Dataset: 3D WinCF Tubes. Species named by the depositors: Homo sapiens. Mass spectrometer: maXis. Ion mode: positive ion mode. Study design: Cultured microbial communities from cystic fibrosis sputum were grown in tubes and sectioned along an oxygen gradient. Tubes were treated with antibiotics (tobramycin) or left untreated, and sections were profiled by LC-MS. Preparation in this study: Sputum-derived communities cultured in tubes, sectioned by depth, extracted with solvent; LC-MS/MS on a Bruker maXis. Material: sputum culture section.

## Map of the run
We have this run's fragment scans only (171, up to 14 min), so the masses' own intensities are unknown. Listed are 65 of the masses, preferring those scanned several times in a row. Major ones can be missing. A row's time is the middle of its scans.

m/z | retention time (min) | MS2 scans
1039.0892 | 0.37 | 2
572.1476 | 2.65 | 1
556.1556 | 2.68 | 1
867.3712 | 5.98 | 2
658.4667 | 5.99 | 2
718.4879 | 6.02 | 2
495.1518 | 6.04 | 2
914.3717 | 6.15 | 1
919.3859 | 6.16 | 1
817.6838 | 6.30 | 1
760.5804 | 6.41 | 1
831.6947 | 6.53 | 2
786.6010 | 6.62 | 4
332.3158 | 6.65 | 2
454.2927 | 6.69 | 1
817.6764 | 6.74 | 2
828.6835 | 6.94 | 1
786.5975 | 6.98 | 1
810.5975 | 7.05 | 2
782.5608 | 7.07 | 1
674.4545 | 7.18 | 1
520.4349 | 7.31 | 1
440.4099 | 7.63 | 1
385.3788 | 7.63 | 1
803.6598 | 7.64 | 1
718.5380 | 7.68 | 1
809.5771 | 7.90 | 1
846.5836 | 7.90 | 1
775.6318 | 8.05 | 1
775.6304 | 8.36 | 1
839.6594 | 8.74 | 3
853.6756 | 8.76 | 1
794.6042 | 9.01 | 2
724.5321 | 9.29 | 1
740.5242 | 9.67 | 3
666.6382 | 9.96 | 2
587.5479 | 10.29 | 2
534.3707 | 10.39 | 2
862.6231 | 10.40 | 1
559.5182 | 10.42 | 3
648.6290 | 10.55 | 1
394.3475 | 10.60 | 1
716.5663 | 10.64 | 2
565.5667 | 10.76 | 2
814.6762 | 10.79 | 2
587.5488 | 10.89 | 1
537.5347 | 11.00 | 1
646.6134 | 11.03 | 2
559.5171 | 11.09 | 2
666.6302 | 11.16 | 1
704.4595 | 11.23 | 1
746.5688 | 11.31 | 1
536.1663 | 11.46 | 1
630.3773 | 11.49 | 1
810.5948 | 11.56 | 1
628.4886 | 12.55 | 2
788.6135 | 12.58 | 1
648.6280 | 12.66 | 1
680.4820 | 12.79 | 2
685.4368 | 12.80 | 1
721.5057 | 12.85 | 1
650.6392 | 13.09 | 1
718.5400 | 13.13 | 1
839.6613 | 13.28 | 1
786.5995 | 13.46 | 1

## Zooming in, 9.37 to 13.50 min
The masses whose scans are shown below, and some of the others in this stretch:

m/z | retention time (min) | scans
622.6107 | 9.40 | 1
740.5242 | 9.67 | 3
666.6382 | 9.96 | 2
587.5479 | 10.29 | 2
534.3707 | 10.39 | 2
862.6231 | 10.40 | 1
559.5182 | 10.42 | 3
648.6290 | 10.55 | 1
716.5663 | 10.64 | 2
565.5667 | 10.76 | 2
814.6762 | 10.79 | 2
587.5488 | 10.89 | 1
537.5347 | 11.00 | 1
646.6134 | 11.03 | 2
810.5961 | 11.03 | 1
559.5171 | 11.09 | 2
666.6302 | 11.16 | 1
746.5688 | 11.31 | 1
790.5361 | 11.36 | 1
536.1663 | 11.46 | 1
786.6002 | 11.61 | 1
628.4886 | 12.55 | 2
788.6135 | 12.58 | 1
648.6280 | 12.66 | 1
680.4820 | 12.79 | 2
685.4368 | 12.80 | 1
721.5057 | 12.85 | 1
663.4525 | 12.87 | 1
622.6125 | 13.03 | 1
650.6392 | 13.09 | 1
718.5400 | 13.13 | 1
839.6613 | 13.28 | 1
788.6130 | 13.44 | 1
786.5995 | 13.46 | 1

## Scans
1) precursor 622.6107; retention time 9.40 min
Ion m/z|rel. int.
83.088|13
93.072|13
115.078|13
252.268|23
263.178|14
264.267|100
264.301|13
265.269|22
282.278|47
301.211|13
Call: Cer 18:1;O2/22:0, C40H79NO3, [M+H]+; ceramide by its class-specific fragments.
Fragment ions: 252.268: C17H34N+; 264.267: C18H34N+; 282.278: C18H36NO+

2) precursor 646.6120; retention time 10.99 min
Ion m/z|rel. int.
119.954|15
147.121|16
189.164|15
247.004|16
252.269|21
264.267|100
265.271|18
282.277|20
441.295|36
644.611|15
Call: ceramide; Cer 18:1;O2/24:2; C42H79NO3; [M+H]+.
Fragment ions: 189.164: C14H21+; 252.269: C17H34N+; 264.267: C18H34N+; 282.277: C18H36NO+

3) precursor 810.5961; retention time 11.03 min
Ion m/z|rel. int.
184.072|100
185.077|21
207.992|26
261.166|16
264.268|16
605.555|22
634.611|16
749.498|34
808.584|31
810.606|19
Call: phosphatidylcholine; PC 38:4; C46H84NO8P; [M+H]+.
Fragment ions: 264.268: C18H34N+; 634.611: C41H80NO3+ loss of C5H5O5P; 810.606: C46H85NO8P+ precursor

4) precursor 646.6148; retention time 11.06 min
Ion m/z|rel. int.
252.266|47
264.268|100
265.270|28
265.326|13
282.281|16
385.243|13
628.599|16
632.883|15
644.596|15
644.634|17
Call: [M+H]+ of Cer 18:1;O2/24:2, C42H79NO3 (rule-based lipid annotation).
Fragment ions: 252.266: C17H34N+; 264.268: C18H34N+; 282.281: C18H36NO+; 628.599: C42H78NO2+ loss of H2O

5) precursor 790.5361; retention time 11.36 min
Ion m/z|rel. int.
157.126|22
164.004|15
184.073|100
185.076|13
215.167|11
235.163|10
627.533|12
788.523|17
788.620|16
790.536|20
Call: Ion formula probably C45H77NO8P+. (p = 0.75). Likely class: Glycerophospholipids.
Fragment ions: 627.533: C41H71O4+ loss of C4H6NO4P; 790.536: C45H77NO8P+ precursor

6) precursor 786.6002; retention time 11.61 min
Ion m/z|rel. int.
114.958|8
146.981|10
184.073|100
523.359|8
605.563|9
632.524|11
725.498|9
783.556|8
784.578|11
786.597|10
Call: Composition C44H85NO8P+; not identified further. (p = 0.97). Likely class: Glycerophospholipids.
Fragment ions: 114.958: C3O3P+; 632.524: C39H70NO5+; 786.597: C44H85NO8P+ precursor

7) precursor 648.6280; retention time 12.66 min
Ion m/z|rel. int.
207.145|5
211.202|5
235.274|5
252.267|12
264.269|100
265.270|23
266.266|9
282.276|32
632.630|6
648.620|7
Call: Level 3: Cer 18:1;O2/24:1 | C42H81NO3 | [M+H]+.
Fragment ions: 252.267: C17H34N+; 264.269: C18H34N+; 282.276: C18H36NO+; 648.620: C42H82NO3+ precursor

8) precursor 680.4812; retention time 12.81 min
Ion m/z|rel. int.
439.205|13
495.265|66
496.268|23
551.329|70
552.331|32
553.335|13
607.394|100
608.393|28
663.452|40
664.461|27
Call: [M+NH4]+ of C42H63O4P, probably Tris(2,4-di-tert-butylphenyl)phosphate, CC(C)(C)c1ccc(OP(=O)(Oc2ccc(C(C)(C)C)cc2C(C)(C)C)Oc2ccc(C(C)(C)C)cc2C(C)(C)C)c(C(C)(C)C)c1. (p = 0.75). Likely class: Organic phosphoric acids and derivatives. This scan alone may not settle the call.
Fragment ions: 439.205: C26H32O4P+; 495.265: C30H40O4P+ loss of C12H27N; 551.329: C34H48O4P+ loss of C8H19N; 607.394: C38H56O4P+ loss of C4H11N; 663.452: C42H64O4P+ loss of NH3
Ranked candidates for C42H63O4P [M+NH4]+: Tris(2,4-di-tert-butylphenyl)phosphate, CC(C)(C)c1ccc(OP(=O)(Oc2ccc(C(C)(C)C)cc2C(C)(C)C)Oc2ccc(C(C)(C)C)cc2C(C)(C)C)c(C(C)(C)C)c1, p=0.75; not listed, p=0.25

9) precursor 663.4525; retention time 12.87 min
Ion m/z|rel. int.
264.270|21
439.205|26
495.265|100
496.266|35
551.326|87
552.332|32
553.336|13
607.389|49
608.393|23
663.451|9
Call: Appears at about the same time as scan 8, and the two masses fit one molecule, C42H63O4P, as [M+NH4]+ there and [M+H]+ here. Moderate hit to Tris(2,4-di-tert-butylphenyl)phosphate, CC(C)(C)c1ccc(OP(=O)(Oc2ccc(C(C)(C)C)cc2C(C)(C)C)Oc2ccc(C(C)(C)C)cc2C(C)(C)C)c(C(C)(C)C)c1; C42H63O4P as [M+H]+. The formula is firmer than the structure.
Fragment ions: 439.205: C26H32O4P+; 495.265: C30H40O4P+ loss of C12H24; 551.326: C34H48O4P+ loss of C8H16; 607.389: C38H56O4P+ loss of C4H8; 663.451: C42H64O4P+ precursor

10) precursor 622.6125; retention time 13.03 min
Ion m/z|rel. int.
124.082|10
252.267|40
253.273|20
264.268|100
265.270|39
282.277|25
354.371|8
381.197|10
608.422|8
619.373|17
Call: Fragments are those of a ceramide. Mass fits Cer 18:1;O2/22:0, C40H79NO3, as [M+H]+.
Fragment ions: 252.267: C17H34N+; 264.268: C18H34N+; 282.277: C18H36NO+; 354.371: C23H48NO+

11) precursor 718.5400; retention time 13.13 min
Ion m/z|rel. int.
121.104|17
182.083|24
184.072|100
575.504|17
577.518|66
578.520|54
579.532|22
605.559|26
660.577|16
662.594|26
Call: Composition C39H77NO8P+; not identified further. (p = 0.95). Likely class: Glycerophospholipids.
Fragment ions: 575.504: C37H67O4+; 577.518: C37H69O4+ loss of C2H8NO4P; 578.520: C33H73NO4P+ loss of C6H4O4; 579.532: C37H71O4+ loss of C2H6NO4P

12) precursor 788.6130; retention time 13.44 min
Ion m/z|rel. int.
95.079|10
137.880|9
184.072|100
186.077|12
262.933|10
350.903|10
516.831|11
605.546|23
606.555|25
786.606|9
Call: [M+H]+ of PC 36:1, C44H86NO8P (rule-based lipid annotation). Only the total of carbons and double bonds is known.
Fragment ions: 605.546: C39H73O4+ loss of C5H14NO4P

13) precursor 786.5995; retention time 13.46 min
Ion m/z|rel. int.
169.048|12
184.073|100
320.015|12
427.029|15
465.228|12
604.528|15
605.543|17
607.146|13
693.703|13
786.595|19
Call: Fragments are those of a phosphatidylcholine. Mass fits PC 36:2, C44H84NO8P, as [M+H]+.
Fragment ions: 169.048: C8H9O4+; 604.528: C38H70NO4+ loss of C6H15O4P; 786.595: C44H85NO8P+ precursor

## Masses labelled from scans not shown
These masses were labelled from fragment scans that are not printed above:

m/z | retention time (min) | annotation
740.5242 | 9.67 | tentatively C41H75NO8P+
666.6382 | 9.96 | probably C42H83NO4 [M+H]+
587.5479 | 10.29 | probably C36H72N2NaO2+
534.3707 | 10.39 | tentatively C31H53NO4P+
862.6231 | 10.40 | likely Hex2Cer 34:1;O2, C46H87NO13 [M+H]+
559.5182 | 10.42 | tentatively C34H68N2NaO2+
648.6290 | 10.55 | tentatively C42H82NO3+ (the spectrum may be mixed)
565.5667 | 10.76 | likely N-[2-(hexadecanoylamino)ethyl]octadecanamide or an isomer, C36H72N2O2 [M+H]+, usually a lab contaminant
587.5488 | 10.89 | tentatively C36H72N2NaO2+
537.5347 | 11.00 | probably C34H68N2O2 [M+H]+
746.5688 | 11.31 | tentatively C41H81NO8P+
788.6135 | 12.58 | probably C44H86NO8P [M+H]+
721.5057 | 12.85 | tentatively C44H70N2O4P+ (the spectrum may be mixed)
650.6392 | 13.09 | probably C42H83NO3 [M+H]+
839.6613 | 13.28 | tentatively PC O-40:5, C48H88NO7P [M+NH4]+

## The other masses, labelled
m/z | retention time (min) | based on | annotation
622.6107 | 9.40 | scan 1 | Cer 18:1;O2/22:0, C40H79NO3 [M+H]+
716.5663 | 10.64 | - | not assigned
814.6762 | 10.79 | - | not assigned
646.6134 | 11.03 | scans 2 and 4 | Cer 18:1;O2/24:2, C42H79NO3 [M+H]+
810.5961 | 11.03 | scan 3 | PC 38:4, C46H84NO8P [M+H]+
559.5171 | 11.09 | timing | probably [M+Na]+ of the molecule that gives 537.5347 (C34H68N2O2)
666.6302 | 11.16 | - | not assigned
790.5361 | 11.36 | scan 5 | tentatively C45H77NO8P+
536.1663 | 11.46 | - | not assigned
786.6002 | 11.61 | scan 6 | C44H85NO8P+
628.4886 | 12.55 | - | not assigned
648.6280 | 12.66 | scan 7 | Cer 18:1;O2/24:1, C42H81NO3 [M+H]+
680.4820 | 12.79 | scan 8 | likely Tris(2,4-di-tert-butylphenyl)phosphate, C42H63O4P [M+NH4]+, usually a lab contaminant
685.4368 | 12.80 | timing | probably [M+Na]+ of the molecule that gives 680.4820 (likely Tris(2,4-di-tert-butylphenyl)phosphate), usually a lab contaminant
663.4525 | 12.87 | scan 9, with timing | probably [M+H]+ of the molecule that gives 680.4820 (likely Tris(2,4-di-tert-butylphenyl)phosphate), usually a lab contaminant
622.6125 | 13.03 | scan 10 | Cer 18:1;O2/22:0, C40H79NO3 [M+H]+
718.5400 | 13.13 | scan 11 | C39H77NO8P+
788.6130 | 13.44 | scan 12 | PC 36:1, C44H86NO8P [M+H]+
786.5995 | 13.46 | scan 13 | PC 36:2, C44H84NO8P [M+H]+

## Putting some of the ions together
- At 11.00 min, 2 masses probably come from one molecule, C34H68N2O2: 537.5347 [M+H]+ and 559.5171 [M+Na]+.
- At 12.79 min, 3 masses probably come from one molecule, likely Tris(2,4-di-tert-butylphenyl)phosphate (C42H63O4P), usually a lab contaminant: 680.4820 [M+NH4]+, 663.4525 [M+H]+ and 685.4368 [M+Na]+.